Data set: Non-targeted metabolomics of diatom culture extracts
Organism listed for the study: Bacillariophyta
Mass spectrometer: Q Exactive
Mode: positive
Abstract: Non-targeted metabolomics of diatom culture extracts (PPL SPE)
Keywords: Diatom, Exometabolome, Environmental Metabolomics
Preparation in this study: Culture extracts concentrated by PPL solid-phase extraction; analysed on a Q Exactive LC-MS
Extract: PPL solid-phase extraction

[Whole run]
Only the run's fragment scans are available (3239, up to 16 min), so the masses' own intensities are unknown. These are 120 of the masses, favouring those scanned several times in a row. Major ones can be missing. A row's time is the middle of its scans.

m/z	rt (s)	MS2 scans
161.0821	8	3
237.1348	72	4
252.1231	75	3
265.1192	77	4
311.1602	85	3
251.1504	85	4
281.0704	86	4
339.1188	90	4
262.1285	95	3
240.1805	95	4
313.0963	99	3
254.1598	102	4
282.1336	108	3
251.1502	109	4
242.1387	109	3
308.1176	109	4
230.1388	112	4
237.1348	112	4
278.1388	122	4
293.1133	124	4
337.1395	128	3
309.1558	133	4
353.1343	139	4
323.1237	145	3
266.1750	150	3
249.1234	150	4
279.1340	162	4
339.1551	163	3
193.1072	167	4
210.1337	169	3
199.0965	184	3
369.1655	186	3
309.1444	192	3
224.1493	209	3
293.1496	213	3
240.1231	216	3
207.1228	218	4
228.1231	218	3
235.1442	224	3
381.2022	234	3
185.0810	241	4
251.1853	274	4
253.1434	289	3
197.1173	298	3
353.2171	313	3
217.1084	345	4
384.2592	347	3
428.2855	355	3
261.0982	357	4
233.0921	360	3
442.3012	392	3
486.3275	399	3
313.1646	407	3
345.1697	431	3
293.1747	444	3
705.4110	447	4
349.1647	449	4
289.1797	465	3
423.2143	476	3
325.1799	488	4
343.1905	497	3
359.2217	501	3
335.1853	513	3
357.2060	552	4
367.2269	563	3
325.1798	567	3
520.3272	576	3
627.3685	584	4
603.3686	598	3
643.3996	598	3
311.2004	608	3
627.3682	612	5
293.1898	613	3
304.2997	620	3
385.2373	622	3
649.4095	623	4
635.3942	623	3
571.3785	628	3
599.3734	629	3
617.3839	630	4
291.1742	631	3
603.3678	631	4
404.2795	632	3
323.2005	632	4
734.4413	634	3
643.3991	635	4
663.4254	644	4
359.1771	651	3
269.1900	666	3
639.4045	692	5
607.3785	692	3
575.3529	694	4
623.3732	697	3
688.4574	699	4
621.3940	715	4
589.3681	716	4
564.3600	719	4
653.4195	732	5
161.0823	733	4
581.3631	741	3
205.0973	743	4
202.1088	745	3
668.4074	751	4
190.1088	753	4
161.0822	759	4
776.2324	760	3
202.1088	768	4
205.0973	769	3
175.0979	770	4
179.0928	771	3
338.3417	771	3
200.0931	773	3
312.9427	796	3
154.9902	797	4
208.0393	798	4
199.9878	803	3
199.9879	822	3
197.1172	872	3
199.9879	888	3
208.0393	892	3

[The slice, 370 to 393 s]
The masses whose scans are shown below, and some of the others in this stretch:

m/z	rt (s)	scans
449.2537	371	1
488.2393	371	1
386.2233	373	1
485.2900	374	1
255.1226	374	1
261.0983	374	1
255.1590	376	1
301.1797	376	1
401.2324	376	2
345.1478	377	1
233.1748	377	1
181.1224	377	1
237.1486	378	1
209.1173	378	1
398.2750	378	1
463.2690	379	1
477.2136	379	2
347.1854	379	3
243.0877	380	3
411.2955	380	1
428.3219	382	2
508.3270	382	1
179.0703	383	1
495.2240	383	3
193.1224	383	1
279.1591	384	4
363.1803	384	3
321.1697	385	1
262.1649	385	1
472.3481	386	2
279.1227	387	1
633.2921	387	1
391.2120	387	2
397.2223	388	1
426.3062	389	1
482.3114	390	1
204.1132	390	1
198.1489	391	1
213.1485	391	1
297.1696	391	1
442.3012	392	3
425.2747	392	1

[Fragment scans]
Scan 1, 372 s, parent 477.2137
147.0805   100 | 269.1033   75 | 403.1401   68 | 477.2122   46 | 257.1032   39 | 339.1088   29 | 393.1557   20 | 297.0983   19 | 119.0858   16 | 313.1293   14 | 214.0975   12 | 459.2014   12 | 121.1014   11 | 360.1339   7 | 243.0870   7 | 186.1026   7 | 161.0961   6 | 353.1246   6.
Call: Likely formula C26H28N4O5 ([M+H]+, ion C26H29N4O5+).
Annotated peaks:
- 119.0858 = C9H11+
- 147.0805 = C10H11O+
- 161.0961 = C11H13O+
- 186.1026 = C11H12N3+
- 214.0975 = C12H12N3O+
- 243.0870 = C12H11N4O2+
- 257.1032 = C13H13N4O2+
- 269.1033 = C14H13N4O2+
- 297.0983 = C15H13N4O3+ loss of C11H16O2
- 313.1293 = C16H17N4O3+ loss of C10H12O2
- 339.1088 = C17H15N4O4+ loss of C9H14O
- 353.1246 = C18H17N4O4+ loss of C8H12O
- 360.1339 = C21H18N3O3+ loss of C5H11NO2
- 393.1557 = C21H21N4O4+ loss of C5H8O
- 403.1401 = C22H19N4O4+ loss of C4H10O
- 459.2014 = C26H27N4O4+ loss of H2O
- 477.2122 = precursor

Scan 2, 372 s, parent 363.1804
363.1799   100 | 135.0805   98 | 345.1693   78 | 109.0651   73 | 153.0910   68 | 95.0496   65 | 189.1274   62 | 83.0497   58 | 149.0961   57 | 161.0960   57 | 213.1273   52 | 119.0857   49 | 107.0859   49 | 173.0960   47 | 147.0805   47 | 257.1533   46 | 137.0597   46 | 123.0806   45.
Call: Likely formula C20H26O6 ([M+H]+, ion C20H27O6+).
Annotated peaks:
- 83.0497 = C5H7O+
- 95.0496 = C6H7O+
- 107.0859 = C8H11+
- 109.0651 = C7H9O+
- 119.0857 = C9H11+
- 137.0597 = C8H9O2+
- 147.0805 = C10H11O+
- 153.0910 = C9H13O2+
- 161.0960 = C11H13O+
- 173.0960 = C12H13O+ loss of C8H14O5
- 189.1274 = C13H17O+ loss of C7H10O5
- 213.1273 = C15H17O+ loss of C5H10O5
- 257.1533 = C17H21O2+ loss of C3H6O4
- 345.1693 = C20H25O5+ loss of H2O
- 363.1799 = precursor

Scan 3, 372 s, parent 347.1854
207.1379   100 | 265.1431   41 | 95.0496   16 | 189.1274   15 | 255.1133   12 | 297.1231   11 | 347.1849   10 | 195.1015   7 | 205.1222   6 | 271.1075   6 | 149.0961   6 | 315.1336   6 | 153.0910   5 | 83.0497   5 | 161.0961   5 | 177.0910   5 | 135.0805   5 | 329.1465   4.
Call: Composition C20H27O5+; not identified further.
Annotated peaks:
- 83.0497 = C5H7O+
- 95.0496 = C6H7O+
- 153.0910 = C9H13O2+ loss of C11H14O3
- 161.0961 = C11H13O+ loss of C9H14O4
- 177.0910 = C11H13O2+ loss of C9H14O3
- 189.1274 = C13H17O+ loss of C7H10O4
- 195.1015 = C11H15O3+ loss of C9H12O2
- 205.1222 = C13H17O2+ loss of C7H10O3
- 207.1379 = C13H19O2+ loss of C7H8O3
- 265.1431 = C15H21O4+ loss of C5H6O
- 347.1849 = precursor

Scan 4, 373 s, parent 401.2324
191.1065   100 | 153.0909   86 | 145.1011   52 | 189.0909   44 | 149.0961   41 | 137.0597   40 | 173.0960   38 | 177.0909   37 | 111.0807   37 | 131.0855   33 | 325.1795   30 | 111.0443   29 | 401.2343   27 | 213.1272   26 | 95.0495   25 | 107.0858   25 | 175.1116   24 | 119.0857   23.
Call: Composition C24H33O5+; not identified further.
Annotated peaks:
- 95.0495 = C6H7O+
- 107.0858 = C8H11+
- 111.0443 = C6H7O2+
- 111.0807 = C7H11O+
- 119.0857 = C9H11+
- 131.0855 = C10H11+
- 137.0597 = C8H9O2+
- 153.0909 = C9H13O2+
- 173.0960 = C12H13O+
- 175.1116 = C12H15O+
- 177.0909 = C11H13O2+
- 189.0909 = C12H13O2+
- 191.1065 = C12H15O2+
- 213.1272 = C15H17O+ loss of C9H16O4
- 325.1795 = C21H25O3+ loss of C3H8O2
- 401.2343 = precursor

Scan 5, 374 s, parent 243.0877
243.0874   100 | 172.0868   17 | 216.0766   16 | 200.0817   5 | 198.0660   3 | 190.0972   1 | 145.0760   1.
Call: Neutral formula C12H10N4O2 ([M+H]+); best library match lumichrome, SMILES Cc1cc2nc3nc(O)nc(O)c3nc2cc1C. Compound class: Organoheterocyclic compounds / Pteridines and derivatives.
Annotated peaks:
- 172.0868 = C10H10N3+ loss of C2HNO2
- 198.0660 = C11H8N3O+ loss of CH3NO
- 200.0817 = C11H10N3O+ loss of HNCO
- 216.0766 = C11H10N3O2+ loss of HCN
- 243.0874 = precursor

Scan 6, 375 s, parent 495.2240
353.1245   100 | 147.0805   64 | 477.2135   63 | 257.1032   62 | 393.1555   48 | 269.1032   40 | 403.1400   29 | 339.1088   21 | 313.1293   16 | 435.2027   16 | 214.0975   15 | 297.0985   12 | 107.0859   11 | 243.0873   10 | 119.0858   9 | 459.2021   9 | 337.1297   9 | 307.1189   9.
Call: Likely formula C26H30N4O6 ([M+H]+, ion C26H31N4O6+). Likely class: Pteridines and derivatives.
Annotated peaks:
- 107.0859 = C8H11+
- 119.0858 = C9H11+
- 147.0805 = C10H11O+
- 214.0975 = C12H12N3O+
- 257.1032 = C13H13N4O2+
- 269.1032 = C14H13N4O2+
- 297.0985 = C15H13N4O3+ loss of C11H18O3
- 307.1189 = C17H15N4O2+ loss of C9H16O4
- 313.1293 = C16H17N4O3+ loss of C10H14O3
- 337.1297 = C18H17N4O3+ loss of C8H14O3
- 339.1088 = C17H15N4O4+ loss of C9H16O2
- 353.1245 = C18H17N4O4+ loss of C8H14O2
- 393.1555 = C21H21N4O4+ loss of C5H10O2
- 435.2027 = C24H27N4O4+ loss of C2H4O2
- 459.2021 = C26H27N4O4+ loss of 2 H2O
- 477.2135 = C26H29N4O5+ loss of H2O

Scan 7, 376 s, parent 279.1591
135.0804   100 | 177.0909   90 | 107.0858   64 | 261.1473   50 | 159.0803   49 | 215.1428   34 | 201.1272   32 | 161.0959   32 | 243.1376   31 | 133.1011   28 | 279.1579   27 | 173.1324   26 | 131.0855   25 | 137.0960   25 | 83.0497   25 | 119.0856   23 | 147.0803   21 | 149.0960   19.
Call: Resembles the [M+H]+ spectrum of Rupestonic acid (C=C(C(=O)O)C1CCC(C)C2CC(=O)C(C)=C2C1, m/z 249.1485); the precursor differs by +CH2O. So [M+H]+ of C16H22O4. Treat the relationship as a lead only.
Annotated peaks:
- 83.0497 = C5H7O+ loss of C11H16O3
- 107.0858 = C8H11+ loss of C8H12O4
- 119.0856 = C9H11+ loss of C7H12O4
- 131.0855 = C10H11+ loss of C6H12O4
- 137.0960 = C9H13O+ loss of C7H10O3
- 147.0803 = C10H11O+ loss of C6H12O3
- 161.0959 = C11H13O+ loss of C5H10O3
- 177.0909 = C11H13O2+ loss of C5H10O2
- 201.1272 = C14H17O+ loss of C2H6O3
- 215.1428 = C15H19O+ loss of CH2O2 + H2O
- 243.1376 = C16H19O2+ loss of 2 H2O
- 279.1579 = precursor

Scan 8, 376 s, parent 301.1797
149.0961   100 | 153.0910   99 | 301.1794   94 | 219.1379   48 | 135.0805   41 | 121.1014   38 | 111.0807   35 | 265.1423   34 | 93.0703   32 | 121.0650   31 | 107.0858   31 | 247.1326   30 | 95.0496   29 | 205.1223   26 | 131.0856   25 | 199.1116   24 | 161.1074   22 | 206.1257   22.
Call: Composition C19H25O3+; not identified further.
Annotated peaks:
- 93.0703 = C7H9+
- 95.0496 = C6H7O+
- 107.0858 = C8H11+ loss of C11H14O3
- 111.0807 = C7H11O+ loss of C12H14O2
- 121.0650 = C8H9O+ loss of C11H16O2
- 131.0856 = C10H11+ loss of C9H14O3
- 153.0910 = C9H13O2+ loss of C10H12O
- 199.1116 = C14H15O+ loss of C5H10O2
- 205.1223 = C13H17O2+ loss of C6H8O
- 219.1379 = C14H19O2+ loss of C5H6O
- 247.1326 = C15H19O3+ loss of C4H6
- 301.1794 = precursor

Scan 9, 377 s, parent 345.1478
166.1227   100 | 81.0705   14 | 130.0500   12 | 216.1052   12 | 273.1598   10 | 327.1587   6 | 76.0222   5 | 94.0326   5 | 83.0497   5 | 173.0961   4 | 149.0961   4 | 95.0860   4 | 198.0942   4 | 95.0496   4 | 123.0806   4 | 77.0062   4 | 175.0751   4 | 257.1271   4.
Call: Neutral losses: C5H7NO3 to 216.1052. Fragments with one fitting formula: 166.1227 C10H16NO+, 130.0500 C5H8NO3+. Formula candidates: C15H25N2O5S+, score 0.41. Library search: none.

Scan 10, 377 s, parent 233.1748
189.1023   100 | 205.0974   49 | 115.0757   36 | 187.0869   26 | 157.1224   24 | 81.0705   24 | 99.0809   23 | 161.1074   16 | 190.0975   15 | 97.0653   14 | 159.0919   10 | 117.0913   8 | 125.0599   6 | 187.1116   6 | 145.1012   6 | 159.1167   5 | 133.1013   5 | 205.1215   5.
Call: Ion formula probably C12H25O4+.

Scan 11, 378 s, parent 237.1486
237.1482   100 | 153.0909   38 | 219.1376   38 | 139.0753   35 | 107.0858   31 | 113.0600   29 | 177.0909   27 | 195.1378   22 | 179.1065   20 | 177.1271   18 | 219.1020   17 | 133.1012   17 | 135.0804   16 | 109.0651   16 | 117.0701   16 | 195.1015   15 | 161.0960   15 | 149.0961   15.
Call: Composition C14H21O3+; not identified further.
Annotated peaks:
- 107.0858 = C8H11+ loss of C6H10O3
- 109.0651 = C7H9O+ loss of C7H12O2
- 113.0600 = C6H9O2+ loss of C8H12O
- 117.0701 = C9H9+ loss of C5H12O3
- 139.0753 = C8H11O2+ loss of C6H10O
- 153.0909 = C9H13O2+ loss of C5H8O
- 161.0960 = C11H13O+ loss of C3H8O2
- 177.0909 = C11H13O2+ loss of C3H8O
- 177.1271 = C12H17O+ loss of C2H4O2
- 179.1065 = C11H15O2+ loss of C3H6O
- 195.1015 = C11H15O3+ loss of C3H6
- 195.1378 = C12H19O2+ loss of C2H2O
- 219.1376 = C14H19O2+ loss of H2O
- 237.1482 = precursor

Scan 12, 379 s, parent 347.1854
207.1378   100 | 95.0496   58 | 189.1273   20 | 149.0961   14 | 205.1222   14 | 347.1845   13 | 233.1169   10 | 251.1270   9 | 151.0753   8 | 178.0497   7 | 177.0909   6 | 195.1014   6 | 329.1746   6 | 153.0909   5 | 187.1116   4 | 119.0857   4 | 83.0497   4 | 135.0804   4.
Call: Composition C20H27O5+; not identified further.
Annotated peaks:
- 83.0497 = C5H7O+
- 95.0496 = C6H7O+
- 119.0857 = C9H11+
- 151.0753 = C9H11O2+ loss of C11H16O3
- 153.0909 = C9H13O2+ loss of C11H14O3
- 177.0909 = C11H13O2+ loss of C9H14O3
- 187.1116 = C13H15O+ loss of C7H12O4
- 189.1273 = C13H17O+ loss of C7H10O4
- 195.1014 = C11H15O3+ loss of C9H12O2
- 205.1222 = C13H17O2+ loss of C7H10O3
- 207.1378 = C13H19O2+ loss of C7H8O3
- 233.1169 = C14H17O3+ loss of C6H10O2
- 251.1270 = C14H19O4+ loss of C6H8O
- 329.1746 = C20H25O4+ loss of H2O
- 347.1845 = precursor

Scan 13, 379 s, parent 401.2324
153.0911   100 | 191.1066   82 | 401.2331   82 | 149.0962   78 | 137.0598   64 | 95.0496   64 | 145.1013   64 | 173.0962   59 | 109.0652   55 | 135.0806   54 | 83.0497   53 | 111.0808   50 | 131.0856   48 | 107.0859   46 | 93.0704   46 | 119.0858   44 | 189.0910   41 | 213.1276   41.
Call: Likely formula C24H32O5 ([M+H]+, ion C24H33O5+).
Annotated peaks:
- 83.0497 = C5H7O+
- 93.0704 = C7H9+
- 95.0496 = C6H7O+
- 107.0859 = C8H11+
- 109.0652 = C7H9O+
- 111.0808 = C7H11O+
- 119.0858 = C9H11+
- 131.0856 = C10H11+
- 137.0598 = C8H9O2+
- 153.0911 = C9H13O2+
- 173.0962 = C12H13O+
- 189.0910 = C12H13O2+
- 191.1066 = C12H15O2+
- 213.1276 = C15H17O+ loss of C9H16O4
- 401.2331 = precursor

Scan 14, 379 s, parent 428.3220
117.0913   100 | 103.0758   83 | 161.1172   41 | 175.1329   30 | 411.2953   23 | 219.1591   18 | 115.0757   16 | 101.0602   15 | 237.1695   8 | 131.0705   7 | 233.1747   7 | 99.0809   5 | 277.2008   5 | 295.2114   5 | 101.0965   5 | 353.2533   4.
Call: Likely formula C20H42O8 ([M+NH4]+, ion C20H46NO8+). Likely class: Glycerolipids.
Annotated peaks:
- 99.0809 = C6H11O+
- 101.0602 = C5H9O2+
- 101.0965 = C6H13O+
- 103.0758 = C5H11O2+
- 115.0757 = C6H11O2+
- 117.0913 = C6H13O2+
- 131.0705 = C6H11O3+
- 161.1172 = C8H17O3+
- 175.1329 = C9H19O3+
- 219.1591 = C11H23O4+
- 233.1747 = C12H25O4+
- 237.1695 = C11H25O5+ loss of C9H21NO3
- 295.2114 = C14H31O6+ loss of C6H15NO2
- 353.2533 = C17H37O7+ loss of C3H9NO
- 411.2953 = C20H43O8+ loss of NH3

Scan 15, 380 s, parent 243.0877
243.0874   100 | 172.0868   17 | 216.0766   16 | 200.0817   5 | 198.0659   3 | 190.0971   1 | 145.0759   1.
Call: lumichrome, C12H10N4O2, [M+H]+, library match (level 2). SMILES Cc1cc2nc3nc(O)nc(O)c3nc2cc1C. (Pteridines and derivatives).
Annotated peaks:
- 172.0868 = C10H10N3+ loss of C2HNO2
- 198.0659 = C11H8N3O+ loss of CH3NO
- 200.0817 = C11H10N3O+ loss of HNCO
- 216.0766 = C11H10N3O2+ loss of HCN
- 243.0874 = precursor

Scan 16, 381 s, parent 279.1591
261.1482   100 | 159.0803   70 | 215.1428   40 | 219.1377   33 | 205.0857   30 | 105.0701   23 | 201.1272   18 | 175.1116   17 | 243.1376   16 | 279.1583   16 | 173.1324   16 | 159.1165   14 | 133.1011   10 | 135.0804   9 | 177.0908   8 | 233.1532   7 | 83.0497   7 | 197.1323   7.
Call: Likely formula C16H22O4 ([M+H]+, ion C16H23O4+).
Possible structures for C16H22O4 [M+H]+ (probability):
- 4% Pestaloficiol F, CC(C)=CCC12OC1C(O)CC1=C2OC(C)(C)CC1=O
- 4% CC(C=CC1(O)C(C)(C)CC(=O)C2CC21C)=CC(=O)O
- 4% CC(=CC(=O)O)C=C(C)C1(O)C(C)=CC(=O)CC1(C)C
- 88% something else
Annotated peaks:
- 83.0497 = C5H7O+ loss of C11H16O3
- 105.0701 = C8H9+ loss of C8H14O4
- 159.0803 = C11H11O+ loss of C5H12O3
- 159.1165 = C12H15+ loss of C4H8O4
- 173.1324 = C13H17+ loss of C3H6O4
- 175.1116 = C12H15O+ loss of C4H8O3
- 177.0908 = C11H13O2+ loss of C5H10O2
- 197.1323 = C15H17+
- 201.1272 = C14H17O+ loss of C2H6O3
- 205.0857 = C12H13O3+ loss of C4H10O
- 215.1428 = C15H19O+ loss of CH2O2 + H2O
- 219.1377 = C14H19O2+ loss of C2H4O2
- 233.1532 = C15H21O2+ loss of CH2O2
- 243.1376 = C16H19O2+ loss of 2 H2O
- 261.1482 = C16H21O3+ loss of H2O
- 279.1583 = precursor

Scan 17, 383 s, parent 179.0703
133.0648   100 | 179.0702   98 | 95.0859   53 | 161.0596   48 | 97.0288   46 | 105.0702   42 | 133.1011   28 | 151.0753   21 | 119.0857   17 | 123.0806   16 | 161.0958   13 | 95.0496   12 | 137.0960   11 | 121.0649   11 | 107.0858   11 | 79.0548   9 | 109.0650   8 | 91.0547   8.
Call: Composition C10H11O3+; not identified further.
Annotated peaks:
- 79.0548 = C6H7+ loss of C4H4O3
- 91.0547 = C7H7+ loss of C3H4O3
- 95.0496 = C6H7O+ loss of C4H4O2
- 95.0859 = C7H11+ loss of C3O3
- 97.0288 = C5H5O2+ loss of C5H6O
- 105.0702 = C8H9+ loss of C2H2O3
- 107.0858 = C8H11+ loss of C2O3
- 109.0650 = C7H9O+ loss of C3H2O2
- 121.0649 = C8H9O+ loss of C2H2O2
- 133.0648 = C9H9O+ loss of CH2O2
- 151.0753 = C9H11O2+ loss of CO
- 161.0596 = C10H9O2+ loss of H2O
- 179.0702 = precursor

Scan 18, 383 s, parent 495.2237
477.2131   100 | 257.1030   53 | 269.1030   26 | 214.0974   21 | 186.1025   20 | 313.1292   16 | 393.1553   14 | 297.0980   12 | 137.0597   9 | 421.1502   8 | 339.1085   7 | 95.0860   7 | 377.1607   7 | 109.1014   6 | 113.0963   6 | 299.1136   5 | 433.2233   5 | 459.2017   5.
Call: Likely formula C26H30N4O6 ([M+H]+, ion C26H31N4O6+). Likely class: Pteridines and derivatives.
Annotated peaks:
- 95.0860 = C7H11+
- 109.1014 = C8H13+
- 113.0963 = C7H13O+
- 137.0597 = C8H9O2+
- 186.1025 = C11H12N3+
- 214.0974 = C12H12N3O+
- 257.1030 = C13H13N4O2+
- 269.1030 = C14H13N4O2+
- 297.0980 = C15H13N4O3+ loss of C11H18O3
- 299.1136 = C15H15N4O3+ loss of C11H16O3
- 313.1292 = C16H17N4O3+ loss of C10H14O3
- 339.1085 = C17H15N4O4+ loss of C9H16O2
- 377.1607 = C21H21N4O3+ loss of C5H10O3
- 393.1553 = C21H21N4O4+ loss of C5H10O2
- 421.1502 = C22H21N4O5+ loss of C4H10O
- 433.2233 = C25H29N4O3+ loss of CH2O3
- 459.2017 = C26H27N4O4+ loss of 2 H2O
- 477.2131 = C26H29N4O5+ loss of H2O

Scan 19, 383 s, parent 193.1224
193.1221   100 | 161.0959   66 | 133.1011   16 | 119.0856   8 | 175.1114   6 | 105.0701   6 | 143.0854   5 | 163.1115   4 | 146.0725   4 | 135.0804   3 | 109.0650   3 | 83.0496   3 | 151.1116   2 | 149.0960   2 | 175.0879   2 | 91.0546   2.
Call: Composition C12H17O2+; not identified further.
Annotated peaks:
- 105.0701 = C8H9+ loss of C4H8O2
- 109.0650 = C7H9O+ loss of C5H8O
- 119.0856 = C9H11+ loss of C3H6O2
- 143.0854 = C11H11+
- 161.0959 = C11H13O+ loss of CH4O
- 163.1115 = C11H15O+ loss of CH2O
- 175.1114 = C12H15O+ loss of H2O
- 193.1221 = precursor

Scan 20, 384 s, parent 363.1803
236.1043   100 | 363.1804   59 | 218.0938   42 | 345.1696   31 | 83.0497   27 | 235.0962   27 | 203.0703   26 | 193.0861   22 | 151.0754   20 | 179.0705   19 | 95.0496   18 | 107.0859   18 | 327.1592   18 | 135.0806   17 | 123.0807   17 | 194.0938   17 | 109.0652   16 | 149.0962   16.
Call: Likely formula C20H26O6 ([M+H]+, ion C20H27O6+).
Annotated peaks:
- 83.0497 = C5H7O+
- 95.0496 = C6H7O+
- 107.0859 = C8H11+
- 109.0652 = C7H9O+
- 151.0754 = C9H11O2+
- 179.0705 = C10H11O3+ loss of C10H16O3
- 193.0861 = C11H13O3+ loss of C9H14O3
- 194.0938 = C11H14O3+•
- 203.0703 = C12H11O3+ loss of C8H16O3
- 218.0938 = C13H14O3+•
- 235.0962 = C13H15O4+ loss of C7H12O2
- 236.1043 = C13H16O4+•
- 327.1592 = C20H23O4+ loss of 2 H2O
- 345.1696 = C20H25O5+ loss of H2O
- 363.1804 = precursor

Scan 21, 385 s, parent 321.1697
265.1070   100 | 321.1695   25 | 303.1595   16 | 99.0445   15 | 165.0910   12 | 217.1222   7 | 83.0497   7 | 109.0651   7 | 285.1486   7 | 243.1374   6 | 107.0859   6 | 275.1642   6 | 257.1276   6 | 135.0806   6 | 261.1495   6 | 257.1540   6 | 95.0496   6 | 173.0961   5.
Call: Likely formula C18H24O5 ([M+H]+, ion C18H25O5+).
Annotated peaks:
- 83.0497 = C5H7O+
- 95.0496 = C6H7O+
- 99.0445 = C5H7O2+
- 107.0859 = C8H11+
- 109.0651 = C7H9O+
- 165.0910 = C10H13O2+ loss of C8H12O3
- 173.0961 = C12H13O+ loss of C6H12O4
- 217.1222 = C14H17O2+ loss of C4H8O3
- 243.1374 = C16H19O2+ loss of C2H6O3
- 257.1540 = C17H21O2+ loss of CH2O2 + H2O
- 261.1495 = C16H21O3+ loss of C2H4O2
- 265.1070 = C14H17O5+ loss of C4H8
- 275.1642 = C17H23O3+ loss of CH2O2
- 285.1486 = C18H21O3+ loss of 2 H2O
- 303.1595 = C18H23O4+ loss of H2O
- 321.1695 = precursor

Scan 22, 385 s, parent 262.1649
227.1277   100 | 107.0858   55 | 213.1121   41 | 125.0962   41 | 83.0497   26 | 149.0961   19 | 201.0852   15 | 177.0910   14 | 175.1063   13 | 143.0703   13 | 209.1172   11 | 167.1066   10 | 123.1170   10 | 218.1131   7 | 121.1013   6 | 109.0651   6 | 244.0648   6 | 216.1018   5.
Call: Likely formula C12H20O5 ([M+NH4]+, ion C12H24NO5+).
Annotated peaks:
- 83.0497 = C5H7O+ loss of C7H17NO4
- 107.0858 = C8H11+
- 109.0651 = C7H9O+
- 123.1170 = C9H15+ loss of C3H9NO5
- 125.0962 = C8H13O+ loss of C4H11NO4
- 143.0703 = C7H11O3+ loss of C5H13NO2
- 167.1066 = C10H15O2+
- 177.0910 = C11H13O2+
- 209.1172 = C12H17O3+ loss of 2 H2O + NH3
- 213.1121 = C11H17O4+
- 227.1277 = C12H19O4+ loss of H2O + NH3

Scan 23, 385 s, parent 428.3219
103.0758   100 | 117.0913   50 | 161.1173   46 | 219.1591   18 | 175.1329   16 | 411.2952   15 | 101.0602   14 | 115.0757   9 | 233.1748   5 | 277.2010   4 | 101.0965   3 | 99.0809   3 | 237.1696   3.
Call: Likely formula C20H42O8 ([M+NH4]+, ion C20H46NO8+). Likely class: Glycerolipids.
Annotated peaks:
- 101.0602 = C5H9O2+
- 103.0758 = C5H11O2+
- 115.0757 = C6H11O2+
- 117.0913 = C6H13O2+
- 161.1173 = C8H17O3+
- 175.1329 = C9H19O3+
- 219.1591 = C11H23O4+
- 233.1748 = C12H25O4+
- 411.2952 = C20H43O8+ loss of NH3

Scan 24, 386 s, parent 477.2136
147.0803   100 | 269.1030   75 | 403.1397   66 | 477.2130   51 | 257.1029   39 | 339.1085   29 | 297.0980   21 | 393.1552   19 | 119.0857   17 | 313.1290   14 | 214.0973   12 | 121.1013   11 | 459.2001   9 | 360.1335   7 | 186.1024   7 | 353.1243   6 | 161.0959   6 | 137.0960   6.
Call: Appears at about the same time as scan 6, and together they fit one molecule, C26H30N4O6, as [M+H]+ there and [M+H-H2O]+ here. That would make the ion C26H29N4O5+.
Annotated peaks:
- 119.0857 = C9H11+
- 137.0960 = C9H13O+
- 147.0803 = C10H11O+
- 161.0959 = C11H13O+
- 186.1024 = C11H12N3+
- 214.0973 = C12H12N3O+
- 257.1029 = C13H13N4O2+
- 269.1030 = C14H13N4O2+
- 297.0980 = C15H13N4O3+ loss of C11H16O2
- 313.1290 = C16H17N4O3+ loss of C10H12O2
- 339.1085 = C17H15N4O4+ loss of C9H14O
- 353.1243 = C18H17N4O4+ loss of C8H12O
- 360.1335 = C21H18N3O3+ loss of C5H11NO2
- 393.1552 = C21H21N4O4+ loss of C5H8O
- 403.1397 = C22H19N4O4+ loss of C4H10O
- 477.2130 = precursor

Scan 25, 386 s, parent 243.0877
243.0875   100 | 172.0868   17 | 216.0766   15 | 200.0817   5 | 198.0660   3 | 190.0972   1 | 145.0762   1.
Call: lumichrome, C12H10N4O2, [M+H]+, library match (level 2). SMILES Cc1cc2nc3nc(O)nc(O)c3nc2cc1C. Belongs to Pteridines and derivatives.
Annotated peaks:
- 172.0868 = C10H10N3+ loss of C2HNO2
- 198.0660 = C11H8N3O+ loss of CH3NO
- 200.0817 = C11H10N3O+ loss of HNCO
- 216.0766 = C11H10N3O2+ loss of HCN
- 243.0875 = precursor

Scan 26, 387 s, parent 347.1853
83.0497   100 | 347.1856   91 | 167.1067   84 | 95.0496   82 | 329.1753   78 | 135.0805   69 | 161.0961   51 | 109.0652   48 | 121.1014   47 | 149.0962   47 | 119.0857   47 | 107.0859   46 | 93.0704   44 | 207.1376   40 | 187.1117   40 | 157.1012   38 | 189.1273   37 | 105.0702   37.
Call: Composition C20H27O5+; not identified further.
Annotated peaks:
- 83.0497 = C5H7O+
- 93.0704 = C7H9+
- 95.0496 = C6H7O+
- 105.0702 = C8H9+
- 107.0859 = C8H11+
- 109.0652 = C7H9O+
- 119.0857 = C9H11+
- 157.1012 = C12H13+ loss of C8H14O5
- 161.0961 = C11H13O+ loss of C9H14O4
- 167.1067 = C10H15O2+ loss of C10H12O3
- 187.1117 = C13H15O+ loss of C7H12O4
- 189.1273 = C13H17O+ loss of C7H10O4
- 207.1376 = C13H19O2+ loss of C7H8O3
- 329.1753 = C20H25O4+ loss of H2O
- 347.1856 = precursor

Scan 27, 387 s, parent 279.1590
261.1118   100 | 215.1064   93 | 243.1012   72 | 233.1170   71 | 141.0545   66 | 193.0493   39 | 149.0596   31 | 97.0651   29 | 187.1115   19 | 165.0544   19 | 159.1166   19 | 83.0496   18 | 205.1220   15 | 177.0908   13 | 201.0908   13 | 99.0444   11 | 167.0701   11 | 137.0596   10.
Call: Composition C16H23O4+; not identified further.
Annotated peaks:
- 83.0496 = C5H7O+ loss of C11H16O3
- 97.0651 = C6H9O+ loss of C10H14O3
- 99.0444 = C5H7O2+ loss of C11H16O2
- 137.0596 = C8H9O2+ loss of C8H14O2
- 141.0545 = C7H9O3+ loss of C9H14O
- 149.0596 = C9H9O2+ loss of C7H14O2
- 159.1166 = C12H15+ loss of C4H8O4
- 165.0544 = C9H9O3+ loss of C7H14O
- 167.0701 = C9H11O3+ loss of C7H12O
- 177.0908 = C11H13O2+ loss of C5H10O2
- 187.1115 = C13H15O+ loss of C3H8O3
- 193.0493 = C10H9O4+ loss of C6H14
- 201.0908 = C13H13O2+
- 205.1220 = C13H17O2+ loss of C3H6O2
- 215.1064 = C14H15O2+
- 233.1170 = C14H17O3+ loss of C2H6O

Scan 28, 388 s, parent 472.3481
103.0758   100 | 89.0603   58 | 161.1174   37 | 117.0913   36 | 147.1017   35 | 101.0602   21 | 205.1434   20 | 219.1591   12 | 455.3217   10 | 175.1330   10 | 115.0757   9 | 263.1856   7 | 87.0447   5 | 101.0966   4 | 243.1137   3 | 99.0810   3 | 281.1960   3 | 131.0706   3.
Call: Likely formula C22H46O9 ([M+NH4]+, ion C22H50NO9+). Likely class: Organooxygen compounds.
Annotated peaks:
- 87.0447 = C4H7O2+
- 89.0603 = C4H9O2+
- 101.0602 = C5H9O2+
- 103.0758 = C5H11O2+
- 115.0757 = C6H11O2+
- 117.0913 = C6H13O2+
- 147.1017 = C7H15O3+
- 161.1174 = C8H17O3+
- 175.1330 = C9H19O3+
- 205.1434 = C10H21O4+
- 219.1591 = C11H23O4+
- 455.3217 = C22H47O9+ loss of NH3

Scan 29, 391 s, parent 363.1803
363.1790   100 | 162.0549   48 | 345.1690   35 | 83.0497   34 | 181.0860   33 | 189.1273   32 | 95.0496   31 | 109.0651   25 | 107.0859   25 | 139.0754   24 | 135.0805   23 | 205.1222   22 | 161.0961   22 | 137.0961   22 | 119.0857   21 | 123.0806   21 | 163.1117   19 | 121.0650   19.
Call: Likely formula C20H26O6 ([M+H]+, ion C20H27O6+).
Annotated peaks:
- 83.0497 = C5H7O+
- 95.0496 = C6H7O+
- 107.0859 = C8H11+
- 109.0651 = C7H9O+
- 119.0857 = C9H11+
- 121.0650 = C8H9O+
- 137.0961 = C9H13O+
- 139.0754 = C8H11O2+
- 161.0961 = C11H13O+
- 163.1117 = C11H15O+
- 181.0860 = C10H13O3+ loss of C10H14O3
- 189.1273 = C13H17O+ loss of C7H10O5
- 205.1222 = C13H17O2+ loss of C7H10O4
- 345.1690 = C20H25O5+ loss of H2O
- 363.1790 = precursor

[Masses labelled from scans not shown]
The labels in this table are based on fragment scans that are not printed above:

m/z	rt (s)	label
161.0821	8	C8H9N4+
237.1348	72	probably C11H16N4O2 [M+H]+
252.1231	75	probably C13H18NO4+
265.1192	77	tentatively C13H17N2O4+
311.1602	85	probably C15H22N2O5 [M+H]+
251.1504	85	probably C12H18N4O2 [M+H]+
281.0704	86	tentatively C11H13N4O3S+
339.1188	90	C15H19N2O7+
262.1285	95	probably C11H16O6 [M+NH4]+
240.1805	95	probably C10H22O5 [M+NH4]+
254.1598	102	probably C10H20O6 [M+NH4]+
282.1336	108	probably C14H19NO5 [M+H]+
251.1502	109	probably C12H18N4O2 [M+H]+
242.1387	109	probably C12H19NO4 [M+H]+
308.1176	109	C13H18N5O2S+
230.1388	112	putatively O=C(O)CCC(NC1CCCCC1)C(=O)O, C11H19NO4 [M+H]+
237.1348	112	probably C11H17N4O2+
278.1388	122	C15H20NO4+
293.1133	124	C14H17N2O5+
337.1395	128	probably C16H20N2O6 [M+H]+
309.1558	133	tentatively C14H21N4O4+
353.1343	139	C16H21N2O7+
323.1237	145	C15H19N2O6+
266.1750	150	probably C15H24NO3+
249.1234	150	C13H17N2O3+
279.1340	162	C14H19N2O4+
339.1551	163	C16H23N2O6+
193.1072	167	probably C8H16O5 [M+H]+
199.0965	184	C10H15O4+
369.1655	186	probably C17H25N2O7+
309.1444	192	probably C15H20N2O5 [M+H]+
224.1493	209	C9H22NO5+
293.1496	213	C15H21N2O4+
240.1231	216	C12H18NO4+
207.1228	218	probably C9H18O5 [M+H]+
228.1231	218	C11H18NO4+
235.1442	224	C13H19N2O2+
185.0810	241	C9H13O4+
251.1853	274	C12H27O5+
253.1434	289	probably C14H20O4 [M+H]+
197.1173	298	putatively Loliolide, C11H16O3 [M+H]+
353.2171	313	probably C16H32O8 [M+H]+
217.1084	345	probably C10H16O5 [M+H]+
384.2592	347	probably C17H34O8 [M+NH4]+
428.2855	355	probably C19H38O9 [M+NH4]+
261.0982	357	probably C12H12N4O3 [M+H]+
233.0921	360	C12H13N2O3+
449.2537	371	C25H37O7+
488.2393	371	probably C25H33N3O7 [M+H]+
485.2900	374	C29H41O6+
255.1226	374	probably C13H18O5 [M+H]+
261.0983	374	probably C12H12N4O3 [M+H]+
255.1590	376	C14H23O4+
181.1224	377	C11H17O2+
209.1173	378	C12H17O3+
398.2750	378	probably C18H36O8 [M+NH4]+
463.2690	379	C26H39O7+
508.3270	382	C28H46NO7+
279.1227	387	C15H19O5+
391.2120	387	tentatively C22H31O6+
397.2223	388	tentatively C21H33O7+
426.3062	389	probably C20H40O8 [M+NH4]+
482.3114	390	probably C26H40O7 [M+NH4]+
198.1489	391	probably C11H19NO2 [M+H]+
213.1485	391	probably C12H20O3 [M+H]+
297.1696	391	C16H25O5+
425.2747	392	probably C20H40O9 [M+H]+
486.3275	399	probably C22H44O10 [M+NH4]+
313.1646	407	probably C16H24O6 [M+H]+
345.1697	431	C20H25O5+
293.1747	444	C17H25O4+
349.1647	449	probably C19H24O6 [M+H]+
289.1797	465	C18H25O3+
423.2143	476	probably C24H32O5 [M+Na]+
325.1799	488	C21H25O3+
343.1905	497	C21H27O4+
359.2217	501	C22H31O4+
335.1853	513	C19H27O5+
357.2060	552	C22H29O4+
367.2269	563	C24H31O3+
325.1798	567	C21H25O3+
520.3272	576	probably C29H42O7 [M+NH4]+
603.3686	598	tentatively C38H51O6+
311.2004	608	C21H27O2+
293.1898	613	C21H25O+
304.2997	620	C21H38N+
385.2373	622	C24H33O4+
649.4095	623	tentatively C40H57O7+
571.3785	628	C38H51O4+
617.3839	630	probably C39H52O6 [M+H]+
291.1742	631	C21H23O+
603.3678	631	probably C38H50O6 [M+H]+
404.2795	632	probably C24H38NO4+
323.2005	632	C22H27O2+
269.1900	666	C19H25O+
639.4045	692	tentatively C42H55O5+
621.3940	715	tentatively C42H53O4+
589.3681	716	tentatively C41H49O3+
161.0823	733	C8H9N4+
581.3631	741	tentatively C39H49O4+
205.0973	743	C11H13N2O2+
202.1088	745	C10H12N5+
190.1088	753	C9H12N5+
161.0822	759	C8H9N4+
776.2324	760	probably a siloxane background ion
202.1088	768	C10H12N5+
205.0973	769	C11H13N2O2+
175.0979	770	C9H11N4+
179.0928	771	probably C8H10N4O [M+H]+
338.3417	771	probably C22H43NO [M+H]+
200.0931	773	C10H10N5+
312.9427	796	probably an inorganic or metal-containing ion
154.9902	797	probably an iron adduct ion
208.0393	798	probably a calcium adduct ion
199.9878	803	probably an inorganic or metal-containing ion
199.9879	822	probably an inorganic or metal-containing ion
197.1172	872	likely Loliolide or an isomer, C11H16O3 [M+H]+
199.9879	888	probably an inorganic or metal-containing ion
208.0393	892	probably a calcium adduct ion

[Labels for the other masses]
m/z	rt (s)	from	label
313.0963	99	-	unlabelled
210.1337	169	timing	probably [M+NH4]+ of the molecule that gives 193.1072 (C8H16O5)
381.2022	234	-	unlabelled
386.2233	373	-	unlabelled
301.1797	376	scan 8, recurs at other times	C19H25O3+ (perhaps background, or a peak's tail)
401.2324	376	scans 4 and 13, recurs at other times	probably C24H32O5 [M+H]+ (perhaps background, or a peak's tail)
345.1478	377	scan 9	unlabelled
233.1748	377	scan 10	tentatively C12H25O4+
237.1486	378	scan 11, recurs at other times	C14H21O3+ (perhaps background, or a peak's tail)
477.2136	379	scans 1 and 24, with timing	probably [M+H-H2O]+ of the molecule that gives 495.2240 (C26H30N4O6)
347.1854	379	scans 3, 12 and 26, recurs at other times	C20H27O5+ (perhaps background, or a peak's tail)
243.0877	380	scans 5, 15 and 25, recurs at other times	putatively lumichrome, C12H10N4O2 [M+H]+ (perhaps background, or a peak's tail)
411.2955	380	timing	probably [M+H]+ of the molecule that gives 428.3219 (C20H42O8)
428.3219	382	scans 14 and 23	probably C20H42O8 [M+NH4]+
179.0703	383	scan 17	C10H11O3+
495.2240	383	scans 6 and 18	probably C26H30N4O6 [M+H]+
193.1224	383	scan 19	C12H17O2+
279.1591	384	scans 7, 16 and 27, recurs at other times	probably C16H22O4 [M+H]+ (perhaps background, or a peak's tail)
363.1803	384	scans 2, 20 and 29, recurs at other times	probably C20H26O6 [M+H]+ (perhaps background, or a peak's tail)
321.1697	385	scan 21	probably C18H24O5 [M+H]+
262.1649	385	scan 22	probably C12H20O5 [M+NH4]+
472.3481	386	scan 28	probably C22H46O9 [M+NH4]+
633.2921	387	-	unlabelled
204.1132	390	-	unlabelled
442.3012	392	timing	probably [M+NH4]+ of the molecule that gives 425.2747 (C20H40O9)
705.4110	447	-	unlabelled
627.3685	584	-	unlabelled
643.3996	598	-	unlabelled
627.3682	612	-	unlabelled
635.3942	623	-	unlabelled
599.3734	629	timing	probably [M+H-H2O]+ of the molecule that gives 617.3839 (C39H52O6)
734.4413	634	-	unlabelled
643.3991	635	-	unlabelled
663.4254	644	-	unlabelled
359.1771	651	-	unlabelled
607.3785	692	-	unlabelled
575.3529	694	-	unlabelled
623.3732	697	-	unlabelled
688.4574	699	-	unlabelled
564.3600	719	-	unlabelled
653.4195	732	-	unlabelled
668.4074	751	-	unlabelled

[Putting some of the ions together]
- At 167 s, 2 masses probably come from one molecule, C8H16O5: 193.1072 [M+H]+ and 210.1337 [M+NH4]+.
- At 382 s, 2 masses probably come from one molecule, C20H42O8: 428.3219 [M+NH4]+ and 411.2955 [M+H]+.
- At 383 s, 2 masses probably come from one molecule, C26H30N4O6: 495.2240 [M+H]+ and 477.2136 [M+H-H2O]+.
- At 392 s, 2 masses probably come from one molecule, C20H40O9: 425.2747 [M+H]+ and 442.3012 [M+NH4]+.
- At 630 s, 2 masses probably come from one molecule, C39H52O6: 617.3839 [M+H]+ and 599.3734 [M+H-H2O]+.